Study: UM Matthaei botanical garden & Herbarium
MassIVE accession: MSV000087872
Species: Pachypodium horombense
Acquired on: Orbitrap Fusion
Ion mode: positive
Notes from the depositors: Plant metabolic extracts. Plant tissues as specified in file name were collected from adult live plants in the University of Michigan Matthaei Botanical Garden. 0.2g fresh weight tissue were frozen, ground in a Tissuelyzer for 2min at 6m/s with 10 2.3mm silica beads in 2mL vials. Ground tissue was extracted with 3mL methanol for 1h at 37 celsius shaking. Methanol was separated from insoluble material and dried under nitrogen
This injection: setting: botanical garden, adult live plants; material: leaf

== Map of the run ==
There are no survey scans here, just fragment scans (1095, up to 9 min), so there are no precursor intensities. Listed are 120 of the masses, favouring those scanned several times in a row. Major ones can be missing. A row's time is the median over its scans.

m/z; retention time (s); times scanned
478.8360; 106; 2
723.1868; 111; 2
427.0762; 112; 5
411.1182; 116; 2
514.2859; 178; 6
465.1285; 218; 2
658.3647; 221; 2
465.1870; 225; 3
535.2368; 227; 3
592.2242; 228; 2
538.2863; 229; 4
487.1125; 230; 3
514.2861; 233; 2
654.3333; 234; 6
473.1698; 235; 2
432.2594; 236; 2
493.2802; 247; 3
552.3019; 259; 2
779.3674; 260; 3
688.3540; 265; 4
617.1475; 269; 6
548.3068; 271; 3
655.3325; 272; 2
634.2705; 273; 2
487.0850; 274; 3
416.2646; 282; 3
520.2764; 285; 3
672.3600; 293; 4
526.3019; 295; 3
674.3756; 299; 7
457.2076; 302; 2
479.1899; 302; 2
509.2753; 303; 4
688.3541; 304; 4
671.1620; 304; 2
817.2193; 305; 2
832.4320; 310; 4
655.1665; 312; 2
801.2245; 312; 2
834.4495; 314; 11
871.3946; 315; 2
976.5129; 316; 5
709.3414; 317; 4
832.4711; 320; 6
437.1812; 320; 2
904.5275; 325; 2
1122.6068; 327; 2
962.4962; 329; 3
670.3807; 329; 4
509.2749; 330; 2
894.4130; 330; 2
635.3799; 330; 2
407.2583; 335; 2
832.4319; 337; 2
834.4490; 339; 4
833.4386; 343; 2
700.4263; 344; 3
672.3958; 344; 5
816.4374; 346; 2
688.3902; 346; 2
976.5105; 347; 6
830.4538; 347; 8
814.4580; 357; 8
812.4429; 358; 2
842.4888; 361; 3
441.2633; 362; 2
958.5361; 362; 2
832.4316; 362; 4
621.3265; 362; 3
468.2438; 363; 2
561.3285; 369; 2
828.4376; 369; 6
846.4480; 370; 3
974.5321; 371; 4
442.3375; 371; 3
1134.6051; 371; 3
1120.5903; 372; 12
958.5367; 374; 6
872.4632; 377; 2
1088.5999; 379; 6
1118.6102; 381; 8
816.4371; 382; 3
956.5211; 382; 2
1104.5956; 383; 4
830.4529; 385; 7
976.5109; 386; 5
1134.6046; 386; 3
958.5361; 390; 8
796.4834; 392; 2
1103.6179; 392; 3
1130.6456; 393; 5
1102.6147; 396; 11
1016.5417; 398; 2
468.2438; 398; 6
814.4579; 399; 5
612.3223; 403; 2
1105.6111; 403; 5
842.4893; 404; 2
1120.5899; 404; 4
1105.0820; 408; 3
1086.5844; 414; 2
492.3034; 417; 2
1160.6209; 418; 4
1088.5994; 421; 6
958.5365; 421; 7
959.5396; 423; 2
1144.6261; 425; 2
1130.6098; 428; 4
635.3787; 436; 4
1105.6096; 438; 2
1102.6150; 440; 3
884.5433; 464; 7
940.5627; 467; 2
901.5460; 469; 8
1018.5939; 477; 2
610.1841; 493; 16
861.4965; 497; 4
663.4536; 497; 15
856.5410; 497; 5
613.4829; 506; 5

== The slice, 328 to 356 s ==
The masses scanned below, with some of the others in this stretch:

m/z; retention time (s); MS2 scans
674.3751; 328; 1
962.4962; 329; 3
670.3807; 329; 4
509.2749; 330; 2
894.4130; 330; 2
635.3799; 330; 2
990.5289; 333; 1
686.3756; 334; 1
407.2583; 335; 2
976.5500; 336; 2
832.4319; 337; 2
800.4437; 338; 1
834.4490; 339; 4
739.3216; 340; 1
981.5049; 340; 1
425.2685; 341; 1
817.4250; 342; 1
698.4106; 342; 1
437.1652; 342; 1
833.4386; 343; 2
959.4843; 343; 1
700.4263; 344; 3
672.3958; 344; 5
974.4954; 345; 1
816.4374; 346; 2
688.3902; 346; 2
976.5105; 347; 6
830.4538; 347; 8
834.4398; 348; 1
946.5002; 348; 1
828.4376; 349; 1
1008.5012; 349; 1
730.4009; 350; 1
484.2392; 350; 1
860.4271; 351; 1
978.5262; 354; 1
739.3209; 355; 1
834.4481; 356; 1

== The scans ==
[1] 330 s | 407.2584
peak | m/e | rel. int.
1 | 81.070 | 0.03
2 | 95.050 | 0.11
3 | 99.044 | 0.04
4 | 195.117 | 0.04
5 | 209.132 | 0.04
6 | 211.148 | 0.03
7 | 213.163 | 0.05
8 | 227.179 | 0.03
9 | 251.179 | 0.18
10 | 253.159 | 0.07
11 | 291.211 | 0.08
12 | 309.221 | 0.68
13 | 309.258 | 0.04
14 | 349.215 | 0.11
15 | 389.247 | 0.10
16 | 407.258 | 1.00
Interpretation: The ion is C27H35O3+.
Annotated peaks: 407.258 precursor; 389.247 C27H33O2+ (loss of H2O); 349.215 C24H29O2+ (loss of C3H6O); 309.258 C23H33+ (loss of C4H2O3); 309.221 C22H29O+ (loss of C5H6O2); 291.211 C22H27+ (loss of C5H8O3); 253.159 C18H21O+ (loss of C9H14O2); 251.179 C19H23+ (loss of C8H12O3); 227.179 C17H23+ (loss of C10H12O3); 213.163 C16H21+ (loss of C11H14O3); 211.148 C16H19+ (loss of C11H16O3); 209.132 C16H17+ (loss of C11H18O3); 195.117 C15H15+; 99.044 C5H7O2+; 95.050 C6H7O+; 81.070 C6H9+

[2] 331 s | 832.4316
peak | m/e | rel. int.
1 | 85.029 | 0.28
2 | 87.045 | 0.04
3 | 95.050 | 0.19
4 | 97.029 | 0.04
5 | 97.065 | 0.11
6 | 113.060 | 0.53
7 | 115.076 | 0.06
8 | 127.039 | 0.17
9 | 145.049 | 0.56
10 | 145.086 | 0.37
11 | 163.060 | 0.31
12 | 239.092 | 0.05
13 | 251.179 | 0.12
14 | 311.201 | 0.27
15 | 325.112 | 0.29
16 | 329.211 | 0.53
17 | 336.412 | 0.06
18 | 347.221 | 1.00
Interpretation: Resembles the [M+NH4]+ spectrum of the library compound (COC1CC(OC2CCC3(C)C(=CCC4C3CCC3(C)C(C5=CC(=O)OC5)CCC43O)C2)OC(C)C1OC1OC(COC2OC(CO)C(O)C(O)C2O)C(O)C(O)C1O, m/z 858.4482); the precursor differs by -C2H2. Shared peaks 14, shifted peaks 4. Likely C40H62O17, observed as [M+NH4]+. Most simply C2H2 fewer, position undetermined. Treat the relationship as a lead only.
Annotated peaks: 347.221 C21H31O4+; 329.211 C21H29O3+; 325.112 C12H21O10+; 311.201 C21H27O2+; 239.092 C12H15O5+; 163.060 C6H11O5+; 145.086 C7H13O3+; 145.049 C6H9O4+; 127.039 C6H7O3+; 113.060 C6H9O2+; 97.065 C6H9O+; 97.029 C5H5O2+; 95.050 C6H7O+; 87.045 C4H7O2+; 85.029 C4H5O2+

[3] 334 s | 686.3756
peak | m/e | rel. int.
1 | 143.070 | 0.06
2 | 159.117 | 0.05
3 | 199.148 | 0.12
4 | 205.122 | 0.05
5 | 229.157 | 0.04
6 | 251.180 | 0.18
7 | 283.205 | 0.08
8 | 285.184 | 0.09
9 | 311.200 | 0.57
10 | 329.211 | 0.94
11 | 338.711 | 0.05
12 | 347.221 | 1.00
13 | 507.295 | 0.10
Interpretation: Ion C34H56NO13+, likely [M+NH4]+ of C34H52O13; structure open. Class: Steroids and steroid derivatives.
Annotated peaks: 507.295 C28H43O8+ (loss of C6H13NO5); 347.221 C21H31O4+; 329.211 C21H29O3+; 311.200 C21H27O2+; 285.184 C19H25O2+; 283.205 C20H27O+; 251.180 C19H23+; 205.122 C13H17O2+; 199.148 C15H19+; 159.117 C12H15+; 143.070 C7H11O3+

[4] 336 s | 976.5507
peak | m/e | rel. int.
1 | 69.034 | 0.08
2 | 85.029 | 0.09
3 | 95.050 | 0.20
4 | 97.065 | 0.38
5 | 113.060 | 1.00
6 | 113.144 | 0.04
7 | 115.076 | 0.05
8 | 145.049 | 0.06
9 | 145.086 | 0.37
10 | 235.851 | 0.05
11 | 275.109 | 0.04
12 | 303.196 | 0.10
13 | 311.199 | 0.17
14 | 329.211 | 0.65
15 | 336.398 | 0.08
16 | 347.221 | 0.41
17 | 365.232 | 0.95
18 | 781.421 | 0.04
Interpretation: Tentatively COC1CC(OC2CCC3(C)C(=CCC4(O)C3CC(O)C3(C)C(C(C)=O)CCC43O)C2)OC(C)C1OC1CC(OC)C(OC2CC(OC)C(OC3OC(CO)C(O)C(O)C3O)C(C)O2)C(C)O1 or a related isomer (C48H78O19, [M+NH4]+). Class: Steroids and steroid derivatives.
Annotated peaks: 781.421 C37H65O17+ (loss of C11H17NO2); 365.232 C21H33O5+; 347.221 C21H31O4+; 329.211 C21H29O3+; 303.196 C19H27O3+; 145.086 C7H13O3+; 145.049 C6H9O4+; 115.076 C6H11O2+; 113.060 C6H9O2+; 97.065 C6H9O+; 95.050 C6H7O+; 85.029 C4H5O2+; 69.034 C4H5O+

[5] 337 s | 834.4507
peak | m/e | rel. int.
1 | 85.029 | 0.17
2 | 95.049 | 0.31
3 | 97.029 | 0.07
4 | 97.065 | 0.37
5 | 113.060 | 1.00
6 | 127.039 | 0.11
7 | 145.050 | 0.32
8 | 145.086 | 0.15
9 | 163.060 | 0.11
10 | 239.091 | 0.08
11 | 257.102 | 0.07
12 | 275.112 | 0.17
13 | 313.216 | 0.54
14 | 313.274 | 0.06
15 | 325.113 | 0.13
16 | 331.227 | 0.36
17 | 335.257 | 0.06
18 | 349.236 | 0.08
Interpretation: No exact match. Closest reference: Echujin, COC1CC(OC2CCC3(C)C(CCC4C3CCC3(C)C(C5=CC(=O)OC5)CCC43O)C2)OC(C)C1OC1OC(COC2OC(CO)C(O)C(O)C2O)C(O)C(O)C1O ([M+NH4]+ 860.4638), shifted by -26.0157 (-C2H2). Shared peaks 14, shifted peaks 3. So [M+NH4]+ of C40H64O17. Treat the relationship as a lead only.
Annotated peaks: 349.236 C21H33O4+; 331.227 C21H31O3+; 325.113 C12H21O10+; 313.216 C21H29O2+; 275.112 C12H19O7+; 257.102 C12H17O6+; 239.091 C12H15O5+; 163.060 C6H11O5+; 145.086 C7H13O3+; 145.050 C6H9O4+; 127.039 C6H7O3+; 113.060 C6H9O2+; 97.065 C6H9O+; 97.029 C5H5O2+; 95.049 C6H7O+; 85.029 C4H5O2+

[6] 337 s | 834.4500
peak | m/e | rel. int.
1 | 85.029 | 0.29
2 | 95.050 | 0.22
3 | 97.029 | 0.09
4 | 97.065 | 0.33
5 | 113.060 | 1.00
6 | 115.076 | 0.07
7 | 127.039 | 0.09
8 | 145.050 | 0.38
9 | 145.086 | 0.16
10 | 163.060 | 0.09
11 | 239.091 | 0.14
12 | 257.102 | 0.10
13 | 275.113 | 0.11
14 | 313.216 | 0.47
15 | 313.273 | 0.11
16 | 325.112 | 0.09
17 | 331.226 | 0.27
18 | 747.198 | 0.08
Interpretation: Ion C40H68NO17+, likely [M+NH4]+ of C40H64O17; structure open. Class: Steroids and steroid derivatives.
Annotated peaks: 331.226 C21H31O3+; 325.112 C12H21O10+; 313.273 C19H37O3+; 313.216 C21H29O2+; 275.113 C12H19O7+; 257.102 C12H17O6+; 239.091 C12H15O5+; 163.060 C6H11O5+; 145.086 C7H13O3+; 145.050 C6H9O4+; 127.039 C6H7O3+; 115.076 C6H11O2+; 113.060 C6H9O2+; 97.065 C6H9O+; 97.029 C5H5O2+; 95.050 C6H7O+; 85.029 C4H5O2+
Possible structures for C40H64O17 [M+NH4]+ (probability): COC1CC(OC2CCC3(C)C(=CCC4C3CCC3(C)C(C(=O)CO)CCC43O)C2)OC(C)C1OC1OC(COC2OC(CO)C(O)C(O)C2O)C(O)C(O)C1O (in silico) (0.09); COC1CC(OC2CCC3(C)C(=CCC4C3CCC3(C)C(O)(C(C)=O)CCC43O)C2)OC(C)C1OC1OC(COC2OC(CO)C(O)C(O)C2O)C(O)C(O)C1O (in silico) (0.03); not listed (0.88)

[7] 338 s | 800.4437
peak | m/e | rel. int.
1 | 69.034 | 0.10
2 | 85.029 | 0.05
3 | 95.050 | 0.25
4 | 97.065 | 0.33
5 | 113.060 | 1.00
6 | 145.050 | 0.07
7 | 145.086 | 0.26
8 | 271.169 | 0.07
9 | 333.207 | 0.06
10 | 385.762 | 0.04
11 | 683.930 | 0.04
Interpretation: Ion C40H66NO15+, likely [M+NH4]+ of C40H62O15; structure open.
Annotated peaks: 333.207 C20H29O4+; 271.169 C18H23O2+; 145.086 C7H13O3+; 145.050 C6H9O4+; 113.060 C6H9O2+; 97.065 C6H9O+; 95.050 C6H7O+; 85.029 C4H5O2+; 69.034 C4H5O+

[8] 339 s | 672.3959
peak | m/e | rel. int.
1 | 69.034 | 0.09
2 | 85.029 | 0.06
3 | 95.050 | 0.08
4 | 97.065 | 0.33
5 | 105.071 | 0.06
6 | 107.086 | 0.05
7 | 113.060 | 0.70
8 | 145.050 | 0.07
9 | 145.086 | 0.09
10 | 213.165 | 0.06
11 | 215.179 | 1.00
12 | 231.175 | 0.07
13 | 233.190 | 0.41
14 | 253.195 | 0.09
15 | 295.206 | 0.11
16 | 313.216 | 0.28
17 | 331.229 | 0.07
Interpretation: Ion C34H58NO12+, likely [M+NH4]+ of C34H54O12; structure open. Class: Steroids and steroid derivatives.
Annotated peaks: 331.229 C21H31O3+; 313.216 C21H29O2+; 295.206 C21H27O+; 253.195 C19H25+; 233.190 C16H25O+; 231.175 C16H23O+; 215.179 C16H23+; 213.165 C16H21+; 145.086 C7H13O3+; 145.050 C6H9O4+; 113.060 C6H9O2+; 107.086 C8H11+; 105.071 C8H9+; 97.065 C6H9O+; 95.050 C6H7O+; 85.029 C4H5O2+; 69.034 C4H5O+

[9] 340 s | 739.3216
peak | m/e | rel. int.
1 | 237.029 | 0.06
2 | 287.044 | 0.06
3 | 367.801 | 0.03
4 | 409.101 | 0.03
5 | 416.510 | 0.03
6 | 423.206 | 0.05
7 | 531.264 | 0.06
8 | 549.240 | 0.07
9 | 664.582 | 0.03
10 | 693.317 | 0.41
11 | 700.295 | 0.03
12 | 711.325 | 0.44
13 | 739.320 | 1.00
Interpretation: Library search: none. Tentative formulas, best first: C42H47N2O10+, score 0.43. Neutral losses: CO to 711.325, CH2O2 to 693.317.

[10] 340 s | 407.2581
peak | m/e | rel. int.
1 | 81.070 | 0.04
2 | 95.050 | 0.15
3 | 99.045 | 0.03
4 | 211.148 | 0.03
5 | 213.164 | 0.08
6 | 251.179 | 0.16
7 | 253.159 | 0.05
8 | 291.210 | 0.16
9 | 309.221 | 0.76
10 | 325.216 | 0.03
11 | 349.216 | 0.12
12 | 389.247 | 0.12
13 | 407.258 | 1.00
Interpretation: The ion is C27H35O3+.
Annotated peaks: 407.258 precursor; 389.247 C27H33O2+ (loss of H2O); 349.216 C24H29O2+ (loss of C3H6O); 325.216 C22H29O2+ (loss of C5H6O); 309.221 C22H29O+ (loss of C5H6O2); 291.210 C22H27+ (loss of C5H8O3); 253.159 C18H21O+ (loss of C9H14O2); 251.179 C19H23+ (loss of C8H12O3); 213.164 C16H21+ (loss of C11H14O3); 211.148 C16H19+ (loss of C11H16O3); 99.045 C5H7O2+; 95.050 C6H7O+; 81.070 C6H9+

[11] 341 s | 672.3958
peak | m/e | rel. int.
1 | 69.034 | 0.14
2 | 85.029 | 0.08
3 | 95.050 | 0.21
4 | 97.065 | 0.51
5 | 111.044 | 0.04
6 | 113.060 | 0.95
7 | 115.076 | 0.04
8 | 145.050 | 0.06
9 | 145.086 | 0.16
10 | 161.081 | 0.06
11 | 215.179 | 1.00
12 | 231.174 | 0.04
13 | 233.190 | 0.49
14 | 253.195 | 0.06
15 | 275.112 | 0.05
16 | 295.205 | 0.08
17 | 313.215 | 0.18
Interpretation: Ion C34H58NO12+, likely [M+NH4]+ of C34H54O12; structure open.
Annotated peaks: 313.215 C21H29O2+; 295.205 C21H27O+; 275.112 C12H19O7+; 253.195 C19H25+; 233.190 C16H25O+; 231.174 C16H23O+; 215.179 C16H23+; 161.081 C7H13O4+; 145.086 C7H13O3+; 145.050 C6H9O4+; 115.076 C6H11O2+; 113.060 C6H9O2+; 111.044 C6H7O2+; 97.065 C6H9O+; 95.050 C6H7O+; 85.029 C4H5O2+; 69.034 C4H5O+

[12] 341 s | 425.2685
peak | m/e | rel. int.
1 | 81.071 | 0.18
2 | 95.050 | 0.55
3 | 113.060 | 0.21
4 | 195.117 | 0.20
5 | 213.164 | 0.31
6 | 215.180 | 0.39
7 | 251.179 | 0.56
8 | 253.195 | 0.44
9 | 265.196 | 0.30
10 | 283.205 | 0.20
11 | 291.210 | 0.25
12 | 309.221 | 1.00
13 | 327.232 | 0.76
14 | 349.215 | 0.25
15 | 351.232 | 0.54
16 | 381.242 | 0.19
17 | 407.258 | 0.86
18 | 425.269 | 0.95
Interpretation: The ion is C27H37O4+.
Annotated peaks: 425.269 precursor; 407.258 C27H35O3+ (loss of H2O); 381.242 C25H33O3+ (loss of C2H4O); 351.232 C24H31O2+ (loss of C3H6O2); 349.215 C24H29O2+ (loss of C3H8O2); 327.232 C22H31O2+ (loss of C5H6O2); 309.221 C22H29O+ (loss of C5H8O3); 291.210 C22H27+ (loss of C5H10O4); 283.205 C20H27O+ (loss of C7H10O3); 265.196 C20H25+ (loss of C7H12O4); 253.195 C19H25+ (loss of C8H12O4); 251.179 C19H23+ (loss of C8H14O4); 215.180 C16H23+; 213.164 C16H21+; 195.117 C15H15+; 113.060 C6H9O2+; 95.050 C6H7O+; 81.071 C6H9+

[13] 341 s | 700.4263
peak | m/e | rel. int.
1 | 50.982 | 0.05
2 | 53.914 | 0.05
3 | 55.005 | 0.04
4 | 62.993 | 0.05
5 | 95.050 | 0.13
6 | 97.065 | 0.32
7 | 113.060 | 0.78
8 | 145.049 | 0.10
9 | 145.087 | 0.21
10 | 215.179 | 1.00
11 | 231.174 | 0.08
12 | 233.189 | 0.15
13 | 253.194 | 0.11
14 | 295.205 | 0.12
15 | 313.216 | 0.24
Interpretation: Ion C36H62NO12+, likely [M+NH4]+ of C36H58O12; structure open.
Annotated peaks: 313.216 C21H29O2+; 295.205 C21H27O+; 253.194 C19H25+; 233.189 C16H25O+; 231.174 C16H23O+; 215.179 C16H23+; 145.087 C7H13O3+; 145.049 C6H9O4+; 113.060 C6H9O2+; 97.065 C6H9O+; 95.050 C6H7O+

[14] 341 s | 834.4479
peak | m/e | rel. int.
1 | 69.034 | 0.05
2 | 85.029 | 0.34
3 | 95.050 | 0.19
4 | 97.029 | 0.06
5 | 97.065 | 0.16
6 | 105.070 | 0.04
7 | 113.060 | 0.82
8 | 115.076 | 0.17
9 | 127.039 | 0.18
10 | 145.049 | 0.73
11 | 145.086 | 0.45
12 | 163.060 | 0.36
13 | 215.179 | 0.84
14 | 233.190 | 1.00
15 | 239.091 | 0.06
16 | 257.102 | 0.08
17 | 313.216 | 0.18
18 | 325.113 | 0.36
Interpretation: Ion C40H68NO17+, likely [M+NH4]+ of C40H64O17; structure open. Class: Steroids and steroid derivatives.
Annotated peaks: 325.113 C12H21O10+; 313.216 C21H29O2+; 257.102 C12H17O6+; 239.091 C12H15O5+; 233.190 C16H25O+; 215.179 C16H23+; 163.060 C6H11O5+; 145.086 C7H13O3+; 145.049 C6H9O4+; 127.039 C6H7O3+; 115.076 C6H11O2+; 113.060 C6H9O2+; 105.070 C8H9+; 97.065 C6H9O+; 97.029 C5H5O2+; 95.050 C6H7O+; 85.029 C4H5O2+; 69.034 C4H5O+
Possible structures for C40H64O17 [M+NH4]+ (probability): COC1CC(OC2CCC3(C)C(=CCC4C3CCC3(C)C(C(=O)CO)CCC43O)C2)OC(C)C1OC1OC(COC2OC(CO)C(O)C(O)C2O)C(O)C(O)C1O (in silico) (0.09); COC1CC(OC2CCC3(C)C(=CCC4C3CCC3(C)C(O)(C(C)=O)CCC43O)C2)OC(C)C1OC1OC(COC2OC(CO)C(O)C(O)C2O)C(O)C(O)C1O (in silico) (0.03); not listed (0.88)

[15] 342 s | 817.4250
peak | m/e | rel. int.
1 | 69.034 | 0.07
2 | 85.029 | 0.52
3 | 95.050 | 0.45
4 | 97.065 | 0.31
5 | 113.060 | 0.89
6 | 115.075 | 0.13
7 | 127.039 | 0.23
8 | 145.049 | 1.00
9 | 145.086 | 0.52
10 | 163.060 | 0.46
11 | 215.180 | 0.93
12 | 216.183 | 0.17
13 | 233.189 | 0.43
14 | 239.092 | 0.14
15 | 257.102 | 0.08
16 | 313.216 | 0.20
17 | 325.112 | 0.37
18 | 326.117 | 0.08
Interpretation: Appears at about the same time as scan 5, and together they fit one molecule, C40H64O17, as [M+NH4]+ there and [M+H]+ here. The ion is then C40H65O17+.
Annotated peaks: 325.112 C12H21O10+; 313.216 C21H29O2+; 257.102 C12H17O6+; 239.092 C12H15O5+; 233.189 C16H25O+; 215.180 C16H23+; 163.060 C6H11O5+; 145.086 C7H13O3+; 145.049 C6H9O4+; 127.039 C6H7O3+; 115.075 C6H11O2+; 113.060 C6H9O2+; 97.065 C6H9O+; 95.050 C6H7O+; 85.029 C4H5O2+; 69.034 C4H5O+

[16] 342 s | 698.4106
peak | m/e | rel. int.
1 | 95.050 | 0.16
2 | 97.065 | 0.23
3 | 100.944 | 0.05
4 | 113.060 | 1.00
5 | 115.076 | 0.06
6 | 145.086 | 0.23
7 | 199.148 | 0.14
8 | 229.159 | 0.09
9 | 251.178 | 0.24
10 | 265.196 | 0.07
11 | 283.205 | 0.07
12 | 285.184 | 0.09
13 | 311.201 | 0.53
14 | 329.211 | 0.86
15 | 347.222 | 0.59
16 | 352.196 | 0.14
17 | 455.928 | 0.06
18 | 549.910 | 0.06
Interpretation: Ion C36H60NO12+, likely [M+NH4]+ of C36H56O12; structure open. Class: Steroids and steroid derivatives.
Annotated peaks: 352.196 C15H30NO8+; 347.222 C21H31O4+; 329.211 C21H29O3+; 311.201 C21H27O2+; 285.184 C19H25O2+; 283.205 C20H27O+; 265.196 C20H25+; 229.159 C16H21O+; 199.148 C15H19+; 145.086 C7H13O3+; 115.076 C6H11O2+; 113.060 C6H9O2+; 97.065 C6H9O+; 95.050 C6H7O+
Possible structures for C36H56O12 [M+NH4]+ (probability): COC1CC(OC2CCC3(C)C(CCC4C3CCC3(C)C(C5=CC(=O)OC5)CCC43O)C2)OC(C)C1OC1OC(CO)C(O)C(O)C1O (0.18); not listed (0.82)

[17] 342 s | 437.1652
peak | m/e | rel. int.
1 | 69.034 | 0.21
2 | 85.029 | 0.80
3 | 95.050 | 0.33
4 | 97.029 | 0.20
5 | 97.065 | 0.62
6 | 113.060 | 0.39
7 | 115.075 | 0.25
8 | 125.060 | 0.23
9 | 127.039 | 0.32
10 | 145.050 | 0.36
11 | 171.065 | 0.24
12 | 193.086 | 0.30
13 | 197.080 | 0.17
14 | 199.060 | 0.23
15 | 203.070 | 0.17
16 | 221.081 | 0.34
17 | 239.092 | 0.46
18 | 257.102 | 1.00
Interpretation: The ion is C18H29O12+.
Annotated peaks: 257.102 C12H17O6+ (loss of C6H12O6); 239.092 C12H15O5+ (loss of C6H14O7); 221.081 C12H13O4+; 203.070 C12H11O3+; 199.060 C9H11O5+; 197.080 C10H13O4+; 193.086 C11H13O3+; 171.065 C8H11O4+; 145.050 C6H9O4+; 127.039 C6H7O3+; 125.060 C7H9O2+; 115.075 C6H11O2+; 113.060 C6H9O2+; 97.065 C6H9O+; 97.029 C5H5O2+; 95.050 C6H7O+; 85.029 C4H5O2+; 69.034 C4H5O+

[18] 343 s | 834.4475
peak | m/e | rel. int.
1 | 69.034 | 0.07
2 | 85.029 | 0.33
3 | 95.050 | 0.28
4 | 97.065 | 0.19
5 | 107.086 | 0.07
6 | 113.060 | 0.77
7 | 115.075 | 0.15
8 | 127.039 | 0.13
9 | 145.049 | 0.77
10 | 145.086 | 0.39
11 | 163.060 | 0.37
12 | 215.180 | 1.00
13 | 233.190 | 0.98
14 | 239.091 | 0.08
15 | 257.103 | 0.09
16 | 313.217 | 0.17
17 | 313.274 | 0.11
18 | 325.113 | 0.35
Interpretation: Ion C40H68NO17+, likely [M+NH4]+ of C40H64O17; structure open.
Annotated peaks: 325.113 C12H21O10+; 313.274 C19H37O3+; 313.217 C21H29O2+; 257.103 C12H17O6+; 239.091 C12H15O5+; 233.190 C16H25O+; 215.180 C16H23+; 163.060 C6H11O5+; 145.086 C7H13O3+; 145.049 C6H9O4+; 127.039 C6H7O3+; 115.075 C6H11O2+; 113.060 C6H9O2+; 107.086 C8H11+; 97.065 C6H9O+; 95.050 C6H7O+; 85.029 C4H5O2+; 69.034 C4H5O+
Possible structures for C40H64O17 [M+NH4]+ (probability): COC1CC(OC2CCC3(C)C(=CCC4C3CCC3(C)C(C(=O)CO)CCC43O)C2)OC(C)C1OC1OC(COC2OC(CO)C(O)C(O)C2O)C(O)C(O)C1O (in silico) (0.09); COC1CC(OC2CCC3(C)C(=CCC4C3CCC3(C)C(O)(C(C)=O)CCC43O)C2)OC(C)C1OC1OC(COC2OC(CO)C(O)C(O)C2O)C(O)C(O)C1O (in silico) (0.03); not listed (0.88)

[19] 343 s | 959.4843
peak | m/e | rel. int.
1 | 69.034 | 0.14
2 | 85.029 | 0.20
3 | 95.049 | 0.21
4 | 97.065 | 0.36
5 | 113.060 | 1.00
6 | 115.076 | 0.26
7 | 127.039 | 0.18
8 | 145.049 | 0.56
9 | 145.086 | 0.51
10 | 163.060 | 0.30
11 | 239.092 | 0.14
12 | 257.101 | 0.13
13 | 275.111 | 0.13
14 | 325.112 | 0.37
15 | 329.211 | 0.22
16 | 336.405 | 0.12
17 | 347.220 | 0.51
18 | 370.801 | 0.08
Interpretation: Tentative composition C47H75O20+. Class: Steroids and steroid derivatives.
Annotated peaks: 329.211 C21H29O3+; 325.112 C12H21O10+; 239.092 C12H15O5+; 163.060 C6H11O5+; 145.086 C7H13O3+; 145.049 C6H9O4+; 127.039 C6H7O3+; 115.076 C6H11O2+; 113.060 C6H9O2+; 97.065 C6H9O+; 95.049 C6H7O+; 85.029 C4H5O2+; 69.034 C4H5O+

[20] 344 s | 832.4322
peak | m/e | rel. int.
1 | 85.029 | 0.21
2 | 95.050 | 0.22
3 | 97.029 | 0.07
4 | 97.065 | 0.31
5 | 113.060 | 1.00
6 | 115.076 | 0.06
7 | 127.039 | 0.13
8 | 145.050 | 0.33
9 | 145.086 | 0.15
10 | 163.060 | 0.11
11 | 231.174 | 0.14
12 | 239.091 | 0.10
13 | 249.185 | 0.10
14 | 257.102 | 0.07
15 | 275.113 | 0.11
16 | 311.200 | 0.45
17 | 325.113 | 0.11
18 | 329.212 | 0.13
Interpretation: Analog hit: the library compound | COC1CC(OC2CCC3(C)C(=CCC4C3CCC3(C)C(C5=CC(=O)OC5)CCC43O)C2)OC(C)C1OC1OC(COC2OC(CO)C(O)C(O)C2O)C(O)C(O)C1O | [M+NH4]+ | delta -26.0157 | -C2H2. 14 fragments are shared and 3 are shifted. That gives C40H62O17 ([M+NH4]+). The link is tentative.
Annotated peaks: 329.212 C21H29O3+; 325.113 C12H21O10+; 311.200 C21H27O2+; 275.113 C12H19O7+; 257.102 C12H17O6+; 239.091 C12H15O5+; 163.060 C6H11O5+; 145.086 C7H13O3+; 145.050 C6H9O4+; 127.039 C6H7O3+; 113.060 C6H9O2+; 97.065 C6H9O+; 97.029 C5H5O2+; 95.050 C6H7O+; 85.029 C4H5O2+

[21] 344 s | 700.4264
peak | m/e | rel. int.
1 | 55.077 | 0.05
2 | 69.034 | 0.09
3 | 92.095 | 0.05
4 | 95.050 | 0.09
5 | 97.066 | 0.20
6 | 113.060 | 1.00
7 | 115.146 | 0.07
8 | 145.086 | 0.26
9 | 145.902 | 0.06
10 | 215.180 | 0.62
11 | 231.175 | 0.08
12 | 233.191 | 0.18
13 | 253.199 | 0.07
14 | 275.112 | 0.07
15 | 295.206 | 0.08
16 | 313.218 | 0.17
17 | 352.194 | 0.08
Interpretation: Ion C36H62NO12+, likely [M+NH4]+ of C36H58O12; structure open. Class: Steroids and steroid derivatives.
Annotated peaks: 295.206 C21H27O+; 275.112 C12H19O7+; 233.191 C16H25O+; 231.175 C16H23O+; 215.180 C16H23+; 145.086 C7H13O3+; 113.060 C6H9O2+; 97.066 C6H9O+; 95.050 C6H7O+; 69.034 C4H5O+

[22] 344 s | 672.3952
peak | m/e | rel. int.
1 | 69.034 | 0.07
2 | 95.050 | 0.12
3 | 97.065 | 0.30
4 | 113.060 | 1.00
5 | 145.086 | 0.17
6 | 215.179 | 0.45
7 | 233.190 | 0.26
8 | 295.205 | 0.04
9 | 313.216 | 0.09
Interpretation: Ion C34H58NO12+, likely [M+NH4]+ of C34H54O12; structure open. Class: Steroids and steroid derivatives.
Annotated peaks: 313.216 C21H29O2+; 295.205 C21H27O+; 233.190 C16H25O+; 215.179 C16H23+; 145.086 C7H13O3+; 113.060 C6H9O2+; 97.065 C6H9O+; 95.050 C6H7O+; 69.034 C4H5O+

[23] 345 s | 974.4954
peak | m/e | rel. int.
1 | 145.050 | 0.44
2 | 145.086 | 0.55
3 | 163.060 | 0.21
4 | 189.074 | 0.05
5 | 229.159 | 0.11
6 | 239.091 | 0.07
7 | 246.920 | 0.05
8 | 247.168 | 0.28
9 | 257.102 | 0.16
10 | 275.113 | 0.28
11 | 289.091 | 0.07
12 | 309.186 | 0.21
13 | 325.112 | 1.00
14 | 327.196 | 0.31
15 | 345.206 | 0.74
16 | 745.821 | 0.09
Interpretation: Tentative composition C47H76NO20+.
Annotated peaks: 345.206 C21H29O4+; 327.196 C21H27O3+; 325.112 C12H21O10+; 309.186 C21H25O2+; 289.091 C12H17O8+; 275.113 C12H19O7+; 257.102 C12H17O6+; 247.168 C16H23O2+; 239.091 C12H15O5+; 229.159 C16H21O+; 163.060 C6H11O5+; 145.086 C7H13O3+; 145.050 C6H9O4+
Possible structures for C47H72O20 [M+NH4]+ (probability): Glaucoside H, COC1CC(OC2CC3=CCC4C(=O)OC5COC6(C)OC=C(CCC4C3(C)CC2O)C56)OC(C)C1OC1CC(O)C(OC2CC(OC)C(OC3OC(CO)C(O)C(O)C3O)C(C)O2)C(C)O1 (0.17); not listed (0.83)

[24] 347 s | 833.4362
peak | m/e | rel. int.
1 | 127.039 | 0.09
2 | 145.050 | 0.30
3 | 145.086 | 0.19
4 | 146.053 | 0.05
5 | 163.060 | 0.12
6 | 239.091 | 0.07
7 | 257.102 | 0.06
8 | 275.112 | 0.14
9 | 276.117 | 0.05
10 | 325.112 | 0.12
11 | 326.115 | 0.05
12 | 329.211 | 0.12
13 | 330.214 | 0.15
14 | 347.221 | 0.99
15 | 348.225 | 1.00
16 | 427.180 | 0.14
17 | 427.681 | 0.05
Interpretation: Ion C40H66NO17+, likely [M+NH4]+ of C40H62O17; structure open. Class: Steroids and steroid derivatives. What was isolated is the M+1 isotope of that ion.

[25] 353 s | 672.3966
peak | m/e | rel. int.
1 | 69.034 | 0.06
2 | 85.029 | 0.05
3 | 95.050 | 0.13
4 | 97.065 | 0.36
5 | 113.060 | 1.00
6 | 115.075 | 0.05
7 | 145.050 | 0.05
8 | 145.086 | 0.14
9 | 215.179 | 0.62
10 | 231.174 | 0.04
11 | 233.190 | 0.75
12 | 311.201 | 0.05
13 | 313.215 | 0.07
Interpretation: Ion C34H58NO12+, likely [M+NH4]+ of C34H54O12; structure open. Class: Steroids and steroid derivatives.
Annotated peaks: 313.215 C21H29O2+; 311.201 C21H27O2+; 233.190 C16H25O+; 231.174 C16H23O+; 215.179 C16H23+; 145.086 C7H13O3+; 145.050 C6H9O4+; 115.075 C6H11O2+; 113.060 C6H9O2+; 97.065 C6H9O+; 95.050 C6H7O+; 85.029 C4H5O2+; 69.034 C4H5O+

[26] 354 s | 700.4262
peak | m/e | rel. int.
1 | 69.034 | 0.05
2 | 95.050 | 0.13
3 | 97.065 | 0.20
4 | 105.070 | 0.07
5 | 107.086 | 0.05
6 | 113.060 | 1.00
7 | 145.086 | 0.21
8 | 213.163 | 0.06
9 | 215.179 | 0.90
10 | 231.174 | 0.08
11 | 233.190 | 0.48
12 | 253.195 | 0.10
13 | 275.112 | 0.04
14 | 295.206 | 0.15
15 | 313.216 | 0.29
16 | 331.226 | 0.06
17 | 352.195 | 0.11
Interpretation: Ion C36H62NO12+, likely [M+NH4]+ of C36H58O12; structure open.
Annotated peaks: 352.195 C15H30NO8+; 331.226 C21H31O3+; 313.216 C21H29O2+; 295.206 C21H27O+; 275.112 C12H19O7+; 253.195 C19H25+; 233.190 C16H25O+; 231.174 C16H23O+; 215.179 C16H23+; 213.163 C16H21+; 145.086 C7H13O3+; 113.060 C6H9O2+; 107.086 C8H11+; 105.070 C8H9+; 97.065 C6H9O+; 95.050 C6H7O+; 69.034 C4H5O+

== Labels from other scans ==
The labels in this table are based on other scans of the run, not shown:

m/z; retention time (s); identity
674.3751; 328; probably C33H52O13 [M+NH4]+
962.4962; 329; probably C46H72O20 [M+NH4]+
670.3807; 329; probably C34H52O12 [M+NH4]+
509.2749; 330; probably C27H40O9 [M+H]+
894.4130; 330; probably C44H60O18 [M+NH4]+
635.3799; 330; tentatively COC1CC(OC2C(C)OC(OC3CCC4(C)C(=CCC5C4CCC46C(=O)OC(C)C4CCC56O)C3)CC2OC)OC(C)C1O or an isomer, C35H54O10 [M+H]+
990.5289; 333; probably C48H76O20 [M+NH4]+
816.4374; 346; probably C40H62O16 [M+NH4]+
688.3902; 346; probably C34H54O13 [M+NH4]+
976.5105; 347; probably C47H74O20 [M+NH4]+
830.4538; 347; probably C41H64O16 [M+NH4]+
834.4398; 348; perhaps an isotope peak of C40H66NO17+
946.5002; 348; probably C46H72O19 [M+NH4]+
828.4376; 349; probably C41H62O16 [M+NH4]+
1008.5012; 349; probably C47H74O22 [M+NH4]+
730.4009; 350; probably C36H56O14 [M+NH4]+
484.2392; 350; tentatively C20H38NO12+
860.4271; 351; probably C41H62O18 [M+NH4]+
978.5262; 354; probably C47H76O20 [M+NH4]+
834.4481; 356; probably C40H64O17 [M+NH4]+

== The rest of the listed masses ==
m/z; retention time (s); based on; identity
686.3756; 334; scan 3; probably C34H52O13 [M+NH4]+
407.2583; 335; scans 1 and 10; C27H35O3+
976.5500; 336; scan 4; tentatively COC1CC(OC2CCC3(C)C(=CCC4(O)C3CC(O)C3(C)C(C(C)=O)CCC43O)C2)OC(C)C1OC1CC(OC)C(OC2CC(OC)C(OC3OC(CO)C(O)C(O)C3O)C(C)O2)C(C)O1 or an isomer, C48H78O19 [M+NH4]+
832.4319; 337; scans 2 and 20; probably C40H62O17 [M+NH4]+
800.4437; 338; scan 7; probably C40H62O15 [M+NH4]+
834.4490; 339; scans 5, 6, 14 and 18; probably C40H64O17 [M+NH4]+
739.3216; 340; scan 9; unassigned
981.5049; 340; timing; probably [M+Na]+ of the molecule that gives 976.5500 (C48H78O19)
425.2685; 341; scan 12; C27H37O4+
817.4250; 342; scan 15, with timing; probably [M+H]+ of the molecule that gives 834.4490 (C40H64O17)
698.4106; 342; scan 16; probably C36H56O12 [M+NH4]+
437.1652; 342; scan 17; C18H29O12+
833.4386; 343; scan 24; perhaps an isotope peak of C40H66NO17+
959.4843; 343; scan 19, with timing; probably [M+H]+ of the molecule that gives 976.5105 (C47H74O20)
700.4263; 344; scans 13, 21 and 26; probably C36H58O12 [M+NH4]+
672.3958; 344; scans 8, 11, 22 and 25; probably C34H54O12 [M+NH4]+
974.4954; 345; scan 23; tentatively C47H76NO20+
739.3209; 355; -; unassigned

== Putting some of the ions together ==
- At 336 s, 2 masses probably come from one molecule, tentatively COC1CC(OC2CCC3(C)C(=CCC4(O)C3CC(O)C3(C)C(C(C)=O)CCC43O)C2)OC(C)C1OC1CC(OC)C(OC2CC(OC)C(OC3OC(CO)C(O)C(O)C3O)C(C)O2)C(C)O1 or an isomer (C48H78O19): 976.5500 [M+NH4]+ and 981.5049 [M+Na]+.
- At 339 s, 2 masses probably come from one molecule, C40H64O17: 834.4490 [M+NH4]+ and 817.4250 [M+H]+.
- At 347 s, 2 masses probably come from one molecule, C47H74O20: 976.5105 [M+NH4]+ and 959.4843 [M+H]+.